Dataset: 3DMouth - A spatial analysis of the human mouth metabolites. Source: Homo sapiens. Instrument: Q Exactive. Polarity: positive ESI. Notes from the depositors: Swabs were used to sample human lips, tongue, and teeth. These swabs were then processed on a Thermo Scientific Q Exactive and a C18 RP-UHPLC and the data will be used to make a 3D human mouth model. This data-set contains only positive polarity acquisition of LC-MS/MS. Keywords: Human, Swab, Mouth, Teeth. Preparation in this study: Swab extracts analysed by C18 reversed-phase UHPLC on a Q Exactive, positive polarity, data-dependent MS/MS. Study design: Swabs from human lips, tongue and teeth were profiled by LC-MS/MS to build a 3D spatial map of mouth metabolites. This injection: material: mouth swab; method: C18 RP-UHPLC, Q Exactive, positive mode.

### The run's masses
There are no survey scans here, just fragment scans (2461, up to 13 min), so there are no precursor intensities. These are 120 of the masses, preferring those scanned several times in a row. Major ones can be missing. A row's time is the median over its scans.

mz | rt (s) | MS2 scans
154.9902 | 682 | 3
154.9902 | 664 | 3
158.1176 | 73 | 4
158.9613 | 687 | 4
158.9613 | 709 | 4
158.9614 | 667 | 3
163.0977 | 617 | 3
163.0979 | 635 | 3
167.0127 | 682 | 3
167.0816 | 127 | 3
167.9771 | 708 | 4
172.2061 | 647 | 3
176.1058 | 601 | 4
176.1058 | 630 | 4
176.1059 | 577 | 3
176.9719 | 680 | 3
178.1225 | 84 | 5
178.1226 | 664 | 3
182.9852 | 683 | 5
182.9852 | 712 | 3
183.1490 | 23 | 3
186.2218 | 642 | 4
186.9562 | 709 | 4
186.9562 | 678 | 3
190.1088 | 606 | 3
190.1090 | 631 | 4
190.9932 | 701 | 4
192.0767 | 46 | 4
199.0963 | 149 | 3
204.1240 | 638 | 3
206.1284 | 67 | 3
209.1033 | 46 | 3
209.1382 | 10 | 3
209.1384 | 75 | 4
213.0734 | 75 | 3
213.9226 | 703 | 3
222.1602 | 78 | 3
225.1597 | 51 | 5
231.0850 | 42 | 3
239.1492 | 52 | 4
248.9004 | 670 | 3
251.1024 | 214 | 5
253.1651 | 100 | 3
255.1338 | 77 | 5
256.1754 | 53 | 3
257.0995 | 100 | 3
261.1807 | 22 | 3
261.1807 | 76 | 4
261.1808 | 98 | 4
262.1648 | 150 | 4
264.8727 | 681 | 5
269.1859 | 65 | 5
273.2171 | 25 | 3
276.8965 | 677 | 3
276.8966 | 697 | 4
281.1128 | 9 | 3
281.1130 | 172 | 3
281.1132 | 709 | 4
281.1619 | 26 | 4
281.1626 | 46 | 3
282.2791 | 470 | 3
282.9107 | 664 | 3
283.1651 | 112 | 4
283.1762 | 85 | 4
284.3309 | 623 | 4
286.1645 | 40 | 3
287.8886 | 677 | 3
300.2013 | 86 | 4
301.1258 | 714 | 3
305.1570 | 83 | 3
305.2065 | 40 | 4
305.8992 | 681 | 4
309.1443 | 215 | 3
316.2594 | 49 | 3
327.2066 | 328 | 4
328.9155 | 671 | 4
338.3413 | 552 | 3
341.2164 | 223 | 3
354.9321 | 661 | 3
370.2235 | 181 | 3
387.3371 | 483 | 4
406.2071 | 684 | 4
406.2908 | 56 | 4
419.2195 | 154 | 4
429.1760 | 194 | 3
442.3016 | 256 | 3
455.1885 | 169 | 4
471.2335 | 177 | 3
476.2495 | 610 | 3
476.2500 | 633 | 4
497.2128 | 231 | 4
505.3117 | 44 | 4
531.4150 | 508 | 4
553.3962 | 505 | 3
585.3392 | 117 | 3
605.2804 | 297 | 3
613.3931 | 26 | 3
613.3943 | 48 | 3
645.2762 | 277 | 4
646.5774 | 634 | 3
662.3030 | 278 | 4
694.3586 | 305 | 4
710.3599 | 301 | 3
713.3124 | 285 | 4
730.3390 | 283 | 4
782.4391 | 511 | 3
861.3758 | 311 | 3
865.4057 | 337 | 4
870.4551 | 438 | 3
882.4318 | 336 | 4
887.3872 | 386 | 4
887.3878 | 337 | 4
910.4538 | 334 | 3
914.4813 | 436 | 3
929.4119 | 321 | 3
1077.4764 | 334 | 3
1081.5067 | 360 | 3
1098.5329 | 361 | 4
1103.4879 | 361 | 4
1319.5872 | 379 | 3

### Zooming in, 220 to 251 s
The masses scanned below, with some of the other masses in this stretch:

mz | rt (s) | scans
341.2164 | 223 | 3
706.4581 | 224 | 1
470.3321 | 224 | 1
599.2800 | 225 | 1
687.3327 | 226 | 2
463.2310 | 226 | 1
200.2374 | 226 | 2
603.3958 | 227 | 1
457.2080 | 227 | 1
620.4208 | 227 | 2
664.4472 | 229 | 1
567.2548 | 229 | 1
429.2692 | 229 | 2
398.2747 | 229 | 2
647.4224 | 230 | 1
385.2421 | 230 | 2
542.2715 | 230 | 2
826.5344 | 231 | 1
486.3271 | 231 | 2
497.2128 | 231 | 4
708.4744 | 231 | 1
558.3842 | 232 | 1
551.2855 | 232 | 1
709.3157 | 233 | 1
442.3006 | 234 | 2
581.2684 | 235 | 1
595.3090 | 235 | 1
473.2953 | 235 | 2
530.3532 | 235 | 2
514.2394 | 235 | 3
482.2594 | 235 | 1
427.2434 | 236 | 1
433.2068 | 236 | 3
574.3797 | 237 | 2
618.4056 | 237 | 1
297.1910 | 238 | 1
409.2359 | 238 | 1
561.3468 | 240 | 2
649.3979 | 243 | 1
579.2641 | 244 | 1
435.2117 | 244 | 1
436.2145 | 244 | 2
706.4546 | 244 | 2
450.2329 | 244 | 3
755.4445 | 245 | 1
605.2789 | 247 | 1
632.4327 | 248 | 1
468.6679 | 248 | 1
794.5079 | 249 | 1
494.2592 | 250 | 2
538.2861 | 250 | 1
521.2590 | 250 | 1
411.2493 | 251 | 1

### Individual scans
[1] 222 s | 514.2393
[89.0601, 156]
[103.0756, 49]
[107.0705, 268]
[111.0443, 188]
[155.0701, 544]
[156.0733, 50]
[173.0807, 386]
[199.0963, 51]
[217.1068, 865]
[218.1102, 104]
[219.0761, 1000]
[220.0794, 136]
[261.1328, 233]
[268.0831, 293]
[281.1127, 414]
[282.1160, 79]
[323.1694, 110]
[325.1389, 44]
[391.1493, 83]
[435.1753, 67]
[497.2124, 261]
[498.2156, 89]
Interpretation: Best ion formula, uncertain: C23H36N3O10+. Confidence 0.53.
Peak formulas, by exact mass:
89.0601 C4H9O2+
103.0756 C5H11O2+
107.0705 C4H11O3+
111.0443 C6H7O2+
173.0807 C8H13O4+
199.0963 C10H15O4+
217.1068 C10H17O5+
219.0761 C11H11N2O3+
261.1328 C12H21O6+
268.0831 C12H14NO6+
281.1127 C13H17N2O5+
323.1694 C14H27O8+
325.1389 C15H21N2O6+
435.1753 C21H27N2O8+
497.2124 C23H33N2O10+

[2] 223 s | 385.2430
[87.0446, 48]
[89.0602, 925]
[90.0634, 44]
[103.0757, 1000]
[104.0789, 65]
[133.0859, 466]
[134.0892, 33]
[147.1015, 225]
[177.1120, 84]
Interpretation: Tentatively COCCOCCOCCOCCOCCOCCOCCOCCO (C17H36O9, [M+H]+). Confidence 0.53.
Peak formulas, by exact mass:
87.0446 C4H7O2+
89.0602 C4H9O2+
103.0757 C5H11O2+
133.0859 C6H13O3+
147.1015 C7H15O3+
177.1120 C8H17O4+
Ranked candidates for C17H36O9 [M+H]+:
COCCOCCOCCOCCOCCOCCOCCOCCO: 53%
none of these: 47%

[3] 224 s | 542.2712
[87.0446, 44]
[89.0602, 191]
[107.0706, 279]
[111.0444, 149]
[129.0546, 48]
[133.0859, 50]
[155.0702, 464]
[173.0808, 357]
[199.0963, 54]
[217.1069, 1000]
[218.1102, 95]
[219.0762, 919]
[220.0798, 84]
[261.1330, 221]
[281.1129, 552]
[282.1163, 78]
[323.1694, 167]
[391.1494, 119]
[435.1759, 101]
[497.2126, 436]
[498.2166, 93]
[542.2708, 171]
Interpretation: Losses from the precursor: C2H7N to 497.2126. Low-mass fragments fit 89.0602 C4H9O2+. Often a marker: 89.0602 (polyethylene glycol unit); isomers are possible.

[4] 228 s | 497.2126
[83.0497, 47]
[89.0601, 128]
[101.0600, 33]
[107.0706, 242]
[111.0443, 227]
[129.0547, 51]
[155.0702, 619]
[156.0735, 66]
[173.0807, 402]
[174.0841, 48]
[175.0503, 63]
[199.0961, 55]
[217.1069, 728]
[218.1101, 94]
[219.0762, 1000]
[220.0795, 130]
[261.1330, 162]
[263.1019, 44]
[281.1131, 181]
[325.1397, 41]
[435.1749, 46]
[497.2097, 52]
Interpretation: Probably not a sample metabolite as such: magnesium adduct ion, MgC17H37N4O9S+. Confidence 0.82.

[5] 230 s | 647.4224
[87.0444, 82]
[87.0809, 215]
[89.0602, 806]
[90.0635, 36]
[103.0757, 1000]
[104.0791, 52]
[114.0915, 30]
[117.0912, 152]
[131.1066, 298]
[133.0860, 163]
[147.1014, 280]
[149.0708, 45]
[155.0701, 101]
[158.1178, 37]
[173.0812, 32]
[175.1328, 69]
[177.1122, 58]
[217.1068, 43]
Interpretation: Best ion formula, uncertain: C30H63O14+. Confidence 0.55.
Peak formulas, by exact mass:
87.0444 C4H7O2+
87.0809 C5H11O+
89.0602 C4H9O2+
103.0757 C5H11O2+
117.0912 C6H13O2+
131.1066 C7H15O2+
133.0860 C6H13O3+
147.1014 C7H15O3+
175.1328 C9H19O3+
177.1122 C8H17O4+
217.1068 C10H17O5+
Ranked candidates for C30H62O14 [M+H]+:
CCCOCCOCCOCCOCCOCCOCCOCCOCCOCCOCCOCCOCCOCCOC: 8%
COCCOCCOCCOCCOCCOCCOCCOCCOCCOCCOCCOCCOCCOC(C)C (in silico): 4%
none of these: 88%

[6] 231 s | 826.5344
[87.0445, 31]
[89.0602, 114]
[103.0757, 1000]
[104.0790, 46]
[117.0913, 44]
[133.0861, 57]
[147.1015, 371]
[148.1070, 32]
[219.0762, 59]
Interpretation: Best ion formula, uncertain: C37H80NO18+. Confidence 0.63.
Peak formulas, by exact mass:
89.0602 C4H9O2+
103.0757 C5H11O2+
117.0913 C6H13O2+
133.0861 C6H13O3+
147.1015 C7H15O3+
Ranked candidates for C37H76O18 [M+NH4]+:
CCOCCOCCOCCOCCOCCOCCOCCOCCOCCOCCOCCOCCOCCOCCOCCOCCOCCOC: 13%
none of these: 87%

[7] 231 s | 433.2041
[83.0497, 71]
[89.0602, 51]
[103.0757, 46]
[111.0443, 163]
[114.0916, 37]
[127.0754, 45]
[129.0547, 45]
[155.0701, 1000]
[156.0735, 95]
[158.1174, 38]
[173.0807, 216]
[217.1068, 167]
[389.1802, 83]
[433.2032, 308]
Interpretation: Tentatively 1,4,7,14,17,20-hexaoxacyclohexacosane-8,13,21,26-tetrone, O=C1CCCCC(=O)OCCOCCOC(=O)CCCCC(=O)OCCOCCO1 (C20H32O10, [M+H]+). Confidence 0.66. Likely class: Carboxylic acids and derivatives.
Peak formulas, by exact mass:
83.0497 C5H7O+
89.0602 C4H9O2+
103.0757 C5H11O2+
111.0443 C6H7O2+
127.0754 C7H11O2+
129.0547 C6H9O3+
173.0807 C8H13O4+
217.1068 C10H17O5+
389.1802 C18H29O9+
433.2032 C20H33O10+ precursor
Ranked candidates for C20H32O10 [M+H]+:
1,4,7,14,17,20-hexaoxacyclohexacosane-8,13,21,26-tetrone, O=C1CCCCC(=O)OCCOCCOC(=O)CCCCC(=O)OCCOCCO1: 66%
none of these: 34%

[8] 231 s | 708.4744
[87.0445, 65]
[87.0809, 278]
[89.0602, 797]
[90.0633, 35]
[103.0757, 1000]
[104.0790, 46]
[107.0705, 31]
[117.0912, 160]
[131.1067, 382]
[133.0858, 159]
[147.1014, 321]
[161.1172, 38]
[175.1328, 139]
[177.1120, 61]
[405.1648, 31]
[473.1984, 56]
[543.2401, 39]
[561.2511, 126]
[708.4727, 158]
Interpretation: Likely formula C32H66O15 ([M+NH4]+, ion C32H70NO15+). Confidence 0.73.
Peak formulas, by exact mass:
87.0445 C4H7O2+
87.0809 C5H11O+
89.0602 C4H9O2+
103.0757 C5H11O2+
117.0912 C6H13O2+
131.1067 C7H15O2+
133.0858 C6H13O3+
147.1014 C7H15O3+
175.1328 C9H19O3+
177.1120 C8H17O4+
708.4727 C32H70NO15+ precursor

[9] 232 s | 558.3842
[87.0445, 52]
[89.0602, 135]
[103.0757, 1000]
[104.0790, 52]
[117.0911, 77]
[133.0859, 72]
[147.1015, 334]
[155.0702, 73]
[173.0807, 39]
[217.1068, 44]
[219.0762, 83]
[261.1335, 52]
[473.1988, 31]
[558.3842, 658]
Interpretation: Likely formula C26H52O11 ([M+NH4]+, ion C26H56NO11+). Confidence 0.86.
Peak formulas, by exact mass:
87.0445 C4H7O2+
89.0602 C4H9O2+
103.0757 C5H11O2+
117.0911 C6H13O2+
133.0859 C6H13O3+
147.1015 C7H15O3+
217.1068 C10H17O5+
261.1335 C12H21O6+
558.3842 C26H56NO11+ precursor
Ranked candidates:
COCCOCCOCCOCCOCCOCCOCCOCCOCCCCC(=O)OC(C)(C)C as [M+NH4]+ (in silico): 8%
CCCNCCOCCOCCOCCOCCOCCOCCOCCOCCOCCOCCOC as [M+H]+: 7%
COCCOCCOCCOCCOCCOCCOCCOCCOC(C)C(=O)OC(C)CC(C)C as [M+NH4]+: 3%
none of these: 82%

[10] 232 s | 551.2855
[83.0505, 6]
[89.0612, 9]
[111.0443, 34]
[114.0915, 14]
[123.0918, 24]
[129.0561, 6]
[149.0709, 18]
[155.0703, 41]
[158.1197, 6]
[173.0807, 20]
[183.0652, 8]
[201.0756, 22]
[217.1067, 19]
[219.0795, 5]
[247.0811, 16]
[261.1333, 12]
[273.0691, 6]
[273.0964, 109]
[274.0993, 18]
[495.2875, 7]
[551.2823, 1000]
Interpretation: Likely formula C24H48O11 ([M+K]+, ion C24H48KO11+). Another ion of the same compound would help confirm this. Confidence 0.74.
Peak formulas, by exact mass:
83.0505 C5H7O+
89.0612 C4H9O2+
111.0443 C6H7O2+
129.0561 C6H9O3+
173.0807 C8H13O4+
183.0652 C9H11O4+
201.0756 C9H13O5+
217.1067 C10H17O5+
247.0811 C10H15O7+
261.1333 C12H21O6+
273.0964 C12H17O7+
551.2823 C24H48KO11+ precursor

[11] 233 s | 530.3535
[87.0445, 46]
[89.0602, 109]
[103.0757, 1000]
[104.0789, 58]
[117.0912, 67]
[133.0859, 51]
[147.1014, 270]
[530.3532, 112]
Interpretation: Comes out with scan 10, and the two masses fit one molecule, C24H48O11, as [M+K]+ there and [M+NH4]+ here. Tentatively C=CCOCCOCCOCCOCCOCCOCCOCCOCCOCCOCCOC (C24H48O11, [M+NH4]+). Confidence 0.55.
Peak formulas, by exact mass:
87.0445 C4H7O2+
89.0602 C4H9O2+
103.0757 C5H11O2+
117.0912 C6H13O2+
133.0859 C6H13O3+
147.1014 C7H15O3+
530.3532 C24H52NO11+ precursor
Ranked candidates for C24H48O11 [M+NH4]+:
C=CCOCCOCCOCCOCCOCCOCCOCCOCCOCCOCCOC: 55%
C=COCCCOCCOCCOCCOCCOCCOCCOCCOCCOCCOC: 3%
none of these: 42%

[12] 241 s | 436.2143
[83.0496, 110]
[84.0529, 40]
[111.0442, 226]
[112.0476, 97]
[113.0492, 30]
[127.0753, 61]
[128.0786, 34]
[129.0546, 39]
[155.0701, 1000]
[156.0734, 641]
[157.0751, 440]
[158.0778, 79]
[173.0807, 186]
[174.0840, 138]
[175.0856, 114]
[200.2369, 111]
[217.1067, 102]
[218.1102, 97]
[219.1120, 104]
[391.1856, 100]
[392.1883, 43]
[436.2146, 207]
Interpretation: Probably not a sample metabolite as such: magnesium adduct ion, MgC16H34N3O9+. Confidence 0.76.

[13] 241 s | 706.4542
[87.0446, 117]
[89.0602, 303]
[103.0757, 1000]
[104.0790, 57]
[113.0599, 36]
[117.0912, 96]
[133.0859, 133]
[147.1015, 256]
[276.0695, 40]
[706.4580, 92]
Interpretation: Best ion formula, uncertain: C32H68NO15+. Confidence 0.78.
Peak formulas, by exact mass:
87.0446 C4H7O2+
89.0602 C4H9O2+
103.0757 C5H11O2+
117.0912 C6H13O2+
133.0859 C6H13O3+
147.1015 C7H15O3+
706.4580 C32H68NO15+ precursor

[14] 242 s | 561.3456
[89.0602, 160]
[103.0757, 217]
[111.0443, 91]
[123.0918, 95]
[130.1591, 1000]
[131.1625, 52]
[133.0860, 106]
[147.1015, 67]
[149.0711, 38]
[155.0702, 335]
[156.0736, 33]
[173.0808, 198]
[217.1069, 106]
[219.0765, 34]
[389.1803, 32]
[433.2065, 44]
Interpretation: Ion formula C25H53O13+; adduct and structure open. Confidence 0.96. Likely class: Organooxygen compounds. A better scan would help confirm this.
Peak formulas, by exact mass:
89.0602 C4H9O2+
103.0757 C5H11O2+
111.0443 C6H7O2+
133.0860 C6H13O3+
147.1015 C7H15O3+
173.0808 C8H13O4+
217.1069 C10H17O5+

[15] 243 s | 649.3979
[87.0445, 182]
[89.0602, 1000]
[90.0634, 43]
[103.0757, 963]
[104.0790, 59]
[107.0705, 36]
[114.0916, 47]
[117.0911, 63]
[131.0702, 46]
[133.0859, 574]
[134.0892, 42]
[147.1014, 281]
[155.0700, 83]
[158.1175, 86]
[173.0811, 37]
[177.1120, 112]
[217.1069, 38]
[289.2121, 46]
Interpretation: Tentatively COCCOCCOCCOCCOCCOCCOCCOCCOCCOCCOCCOCCOCCOCCO (C29H60O15, [M+H]+). Confidence 0.56.
Peak formulas, by exact mass:
87.0445 C4H7O2+
89.0602 C4H9O2+
103.0757 C5H11O2+
117.0911 C6H13O2+
131.0702 C6H11O3+
133.0859 C6H13O3+
147.1014 C7H15O3+
177.1120 C8H17O4+
Ranked candidates for C29H60O15 [M+H]+:
COCCOCCOCCOCCOCCOCCOCCOCCOCCOCCOCCOCCOCCOCCO: 56%
none of these: 44%

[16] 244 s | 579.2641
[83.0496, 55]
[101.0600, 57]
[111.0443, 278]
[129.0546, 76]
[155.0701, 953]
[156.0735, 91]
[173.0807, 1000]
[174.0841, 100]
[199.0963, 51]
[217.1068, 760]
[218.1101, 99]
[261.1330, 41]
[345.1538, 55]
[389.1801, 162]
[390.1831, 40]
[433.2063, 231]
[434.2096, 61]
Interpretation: Likely formula C26H42O14 ([M+H]+, ion C26H43O14+). Confidence 0.72.
Peak formulas, by exact mass:
83.0496 C5H7O+
101.0600 C5H9O2+
111.0443 C6H7O2+
129.0546 C6H9O3+
173.0807 C8H13O4+
199.0963 C10H15O4+
217.1068 C10H17O5+
261.1330 C12H21O6+
345.1538 C16H25O8+
389.1801 C18H29O9+
433.2063 C20H33O10+
Ranked candidates for C26H42O14 [M+H]+:
O=C(O)CCCCC(=O)OCCOCCOC(=O)CCCCC(=O)OCCOCCOC(=O)CCCCC(=O)O (in silico): 18%
none of these: 82%

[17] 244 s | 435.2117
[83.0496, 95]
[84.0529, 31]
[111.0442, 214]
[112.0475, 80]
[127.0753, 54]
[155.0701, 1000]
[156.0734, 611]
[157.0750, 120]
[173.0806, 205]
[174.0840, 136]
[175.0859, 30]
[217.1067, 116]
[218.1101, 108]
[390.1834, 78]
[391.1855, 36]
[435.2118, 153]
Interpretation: Best ion formula, uncertain: C20H33O10+. The selected precursor is its M+2 isotope peak. Confidence 0.63.

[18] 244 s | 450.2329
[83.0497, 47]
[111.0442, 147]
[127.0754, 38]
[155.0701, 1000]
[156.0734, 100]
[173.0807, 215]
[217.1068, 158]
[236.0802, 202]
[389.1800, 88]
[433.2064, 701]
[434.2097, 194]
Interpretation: Likely 1,4,7,14,17,20-hexaoxacyclohexacosane-8,13,21,26-tetrone, O=C1CCCCC(=O)OCCOCCOC(=O)CCCCC(=O)OCCOCCO1 (C20H32O10, [M+NH4]+). Confidence 0.74. Likely class: Carboxylic acids and derivatives.
Peak formulas, by exact mass:
83.0497 C5H7O+
111.0442 C6H7O2+
173.0807 C8H13O4+
217.1068 C10H17O5+
389.1800 C18H29O9+
433.2064 C20H33O10+
Ranked candidates for C20H32O10 [M+NH4]+:
1,4,7,14,17,20-hexaoxacyclohexacosane-8,13,21,26-tetrone, O=C1CCCCC(=O)OCCOCCOC(=O)CCCCC(=O)OCCOCCO1: 74%
none of these: 26%

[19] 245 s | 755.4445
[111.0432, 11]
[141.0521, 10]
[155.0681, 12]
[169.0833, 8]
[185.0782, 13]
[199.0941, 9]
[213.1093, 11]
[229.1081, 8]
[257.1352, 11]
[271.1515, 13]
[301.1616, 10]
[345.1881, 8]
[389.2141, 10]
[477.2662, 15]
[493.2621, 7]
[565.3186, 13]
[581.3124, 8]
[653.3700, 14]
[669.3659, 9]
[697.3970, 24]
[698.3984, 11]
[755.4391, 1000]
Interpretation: Likely formula C34H68O16 ([M+Na]+, ion C34H68NaO16+). Confidence 0.71.
Peak formulas, by exact mass:
141.0521 C5H10NaO3+
169.0833 C7H14NaO3+
185.0782 C7H14NaO4+
199.0941 C8H16NaO4+
213.1093 C9H18NaO4+
229.1081 C11H17O5+
477.2662 C21H42NaO10+
493.2621 C21H42NaO11+
565.3186 C25H50NaO12+
581.3124 C25H50NaO13+
755.4391 C34H68NaO16+ precursor
Ranked candidates for C34H68O16 [M+Na]+:
C=CCOCCOCCOCCOCCOCCOCCOCCOCCOCCOCCOCCOCCOCCOCCOCCOC: 41%
C=COCCCOCCOCCOCCOCCOCCOCCOCCOCCOCCOCCOCCOCCOCCOCCOC: 3%
none of these: 56%

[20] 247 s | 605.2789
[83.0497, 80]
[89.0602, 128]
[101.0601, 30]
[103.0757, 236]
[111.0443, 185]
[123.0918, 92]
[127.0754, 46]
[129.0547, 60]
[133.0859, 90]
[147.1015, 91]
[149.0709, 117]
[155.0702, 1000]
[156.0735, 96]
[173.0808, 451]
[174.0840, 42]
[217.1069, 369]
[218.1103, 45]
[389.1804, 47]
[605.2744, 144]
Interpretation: Best ion formula, uncertain: C28H45O14+. A better scan would help confirm this. Confidence 0.73.
Peak formulas, by exact mass:
83.0497 C5H7O+
89.0602 C4H9O2+
103.0757 C5H11O2+
111.0443 C6H7O2+
127.0754 C7H11O2+
129.0547 C6H9O3+
133.0859 C6H13O3+
147.1015 C7H15O3+
173.0808 C8H13O4+
217.1069 C10H17O5+
389.1804 C18H29O9+
605.2744 C28H45O14+ precursor

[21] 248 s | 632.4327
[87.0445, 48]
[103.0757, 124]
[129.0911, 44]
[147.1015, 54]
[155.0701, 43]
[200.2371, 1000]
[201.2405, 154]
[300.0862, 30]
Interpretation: Formula candidates: C33H63NO8P+ 0.12.

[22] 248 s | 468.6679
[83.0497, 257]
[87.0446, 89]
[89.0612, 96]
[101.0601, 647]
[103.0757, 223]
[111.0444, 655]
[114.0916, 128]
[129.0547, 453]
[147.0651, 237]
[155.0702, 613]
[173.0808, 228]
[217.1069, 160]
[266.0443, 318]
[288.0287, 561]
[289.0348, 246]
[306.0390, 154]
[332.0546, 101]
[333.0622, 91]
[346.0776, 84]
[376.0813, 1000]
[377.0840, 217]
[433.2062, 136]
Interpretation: Low-mass fragments fit 89.0612 C4H9O2+, 87.0446 C4H7O2+.

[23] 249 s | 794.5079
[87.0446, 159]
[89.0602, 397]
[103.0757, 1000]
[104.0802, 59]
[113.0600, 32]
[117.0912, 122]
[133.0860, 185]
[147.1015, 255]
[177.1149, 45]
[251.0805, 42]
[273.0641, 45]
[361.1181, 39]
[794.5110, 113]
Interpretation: Best ion formula, uncertain: C36H76NO17+. Confidence 0.78.
Peak formulas, by exact mass:
87.0446 C4H7O2+
89.0602 C4H9O2+
103.0757 C5H11O2+
117.0912 C6H13O2+
133.0860 C6H13O3+
147.1015 C7H15O3+
794.5110 C36H76NO17+ precursor
Ranked candidates for C36H72O17 [M+NH4]+:
C=CCOCCOCCOCCOCCOCCOCCOCCOCCOCCOCCOCCOCCOCCOCCOCCOCCOC: 39%
C=COCCCOCCOCCOCCOCCOCCOCCOCCOCCOCCOCCOCCOCCOCCOCCOCCOC: 6%
none of these: 55%

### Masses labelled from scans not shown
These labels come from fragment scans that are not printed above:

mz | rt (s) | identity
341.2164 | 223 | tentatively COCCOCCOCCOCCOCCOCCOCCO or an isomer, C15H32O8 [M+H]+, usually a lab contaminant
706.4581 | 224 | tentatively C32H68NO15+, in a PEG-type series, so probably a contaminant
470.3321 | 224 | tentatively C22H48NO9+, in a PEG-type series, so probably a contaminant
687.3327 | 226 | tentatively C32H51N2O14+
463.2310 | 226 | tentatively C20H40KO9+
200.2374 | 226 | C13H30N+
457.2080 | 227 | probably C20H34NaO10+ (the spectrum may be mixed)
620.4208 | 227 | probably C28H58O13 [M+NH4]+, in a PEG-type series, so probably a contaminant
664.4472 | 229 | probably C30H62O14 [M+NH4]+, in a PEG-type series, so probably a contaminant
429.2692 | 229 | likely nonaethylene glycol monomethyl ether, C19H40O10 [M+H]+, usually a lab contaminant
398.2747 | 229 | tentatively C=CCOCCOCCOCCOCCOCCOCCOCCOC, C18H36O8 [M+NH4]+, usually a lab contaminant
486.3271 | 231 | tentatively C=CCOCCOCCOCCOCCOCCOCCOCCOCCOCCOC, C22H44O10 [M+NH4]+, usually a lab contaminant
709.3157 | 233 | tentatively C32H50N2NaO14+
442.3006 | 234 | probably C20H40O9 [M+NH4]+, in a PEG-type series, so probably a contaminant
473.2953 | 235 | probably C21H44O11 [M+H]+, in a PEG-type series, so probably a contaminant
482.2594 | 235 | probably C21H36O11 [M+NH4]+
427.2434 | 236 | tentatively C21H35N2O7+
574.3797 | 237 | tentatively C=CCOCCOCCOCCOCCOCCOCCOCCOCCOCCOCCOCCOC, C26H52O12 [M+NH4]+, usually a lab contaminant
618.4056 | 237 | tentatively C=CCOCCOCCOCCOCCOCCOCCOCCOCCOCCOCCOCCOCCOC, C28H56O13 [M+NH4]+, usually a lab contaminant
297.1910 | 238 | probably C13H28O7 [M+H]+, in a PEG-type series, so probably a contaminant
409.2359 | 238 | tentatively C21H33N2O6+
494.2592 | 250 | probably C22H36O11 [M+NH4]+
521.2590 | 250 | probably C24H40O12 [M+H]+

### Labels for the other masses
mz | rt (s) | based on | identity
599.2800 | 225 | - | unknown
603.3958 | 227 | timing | probably [M+H]+ of the molecule that gives 620.4208 (C28H58O13), in a PEG-type series, so probably a contaminant
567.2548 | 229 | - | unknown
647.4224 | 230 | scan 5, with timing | probably [M+H]+ of the molecule that gives 664.4472 (C30H62O14), in a PEG-type series, so probably a contaminant
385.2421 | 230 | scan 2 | tentatively COCCOCCOCCOCCOCCOCCOCCOCCO, C17H36O9 [M+H]+, usually a lab contaminant
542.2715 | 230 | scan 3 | unknown
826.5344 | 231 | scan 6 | tentatively C37H80NO18+
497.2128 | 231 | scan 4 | probably a magnesium adduct ion
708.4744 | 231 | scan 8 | probably C32H66O15 [M+NH4]+, in a PEG-type series, so probably a contaminant
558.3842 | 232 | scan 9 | probably C26H52O11 [M+NH4]+, in a PEG-type series, so probably a contaminant
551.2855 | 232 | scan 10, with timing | probably [M+K]+ of the molecule that gives 530.3532 (tentatively C=CCOCCOCCOCCOCCOCCOCCOCCOCCOCCOCCOC), usually a lab contaminant
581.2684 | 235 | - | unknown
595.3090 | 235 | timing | probably [M+K]+ of the molecule that gives 574.3797 (tentatively C=CCOCCOCCOCCOCCOCCOCCOCCOCCOCCOCCOCCOC), usually a lab contaminant
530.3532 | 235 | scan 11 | tentatively C=CCOCCOCCOCCOCCOCCOCCOCCOCCOCCOCCOC, C24H48O11 [M+NH4]+, usually a lab contaminant
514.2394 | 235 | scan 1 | tentatively C23H36N3O10+
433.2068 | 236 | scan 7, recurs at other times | tentatively 1,4,7,14,17,20-hexaoxacyclohexacosane-8,13,21,26-tetrone, C20H32O10 [M+H]+, usually a lab contaminant (perhaps background, or a peak's tail)
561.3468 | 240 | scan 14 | probably C25H53O13+, in a PEG-type series, so probably a contaminant
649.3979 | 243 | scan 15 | tentatively COCCOCCOCCOCCOCCOCCOCCOCCOCCOCCOCCOCCOCCOCCO, C29H60O15 [M+H]+, usually a lab contaminant
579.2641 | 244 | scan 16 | probably C26H42O14 [M+H]+
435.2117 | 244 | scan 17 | perhaps an isotope peak of C20H33O10+
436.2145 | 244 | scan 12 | probably a magnesium adduct ion
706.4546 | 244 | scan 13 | tentatively C32H68NO15+, in a PEG-type series, so probably a contaminant
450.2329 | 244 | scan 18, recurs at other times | likely 1,4,7,14,17,20-hexaoxacyclohexacosane-8,13,21,26-tetrone, C20H32O10 [M+NH4]+, usually a lab contaminant (perhaps background, or a peak's tail)
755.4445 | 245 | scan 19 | probably C34H68O16 [M+Na]+
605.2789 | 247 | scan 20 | tentatively C28H45O14+
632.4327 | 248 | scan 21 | unknown
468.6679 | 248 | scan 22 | unknown
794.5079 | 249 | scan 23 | tentatively C36H76NO17+, in a PEG-type series, so probably a contaminant
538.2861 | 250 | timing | probably [M+NH4]+ of the molecule that gives 521.2590 (C24H40O12)
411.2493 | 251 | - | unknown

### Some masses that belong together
- At 227 s, 2 masses probably come from one molecule, C28H58O13, in a PEG-type series, so probably a contaminant: 620.4208 [M+NH4]+ and 603.3958 [M+H]+.
- At 229 s, 2 masses probably come from one molecule, C30H62O14, in a PEG-type series, so probably a contaminant: 664.4472 [M+NH4]+ and 647.4224 [M+H]+.
- At 235 s, 2 masses probably come from one molecule, tentatively C=CCOCCOCCOCCOCCOCCOCCOCCOCCOCCOCCOC (C24H48O11), usually a lab contaminant: 530.3532 [M+NH4]+ and 551.2855 [M+K]+.
- At 237 s, 2 masses probably come from one molecule, tentatively C=CCOCCOCCOCCOCCOCCOCCOCCOCCOCCOCCOCCOC (C26H52O12), usually a lab contaminant: 574.3797 [M+NH4]+ and 595.3090 [M+K]+.
- At 250 s, 2 masses probably come from one molecule, C24H40O12: 521.2590 [M+H]+ and 538.2861 [M+NH4]+.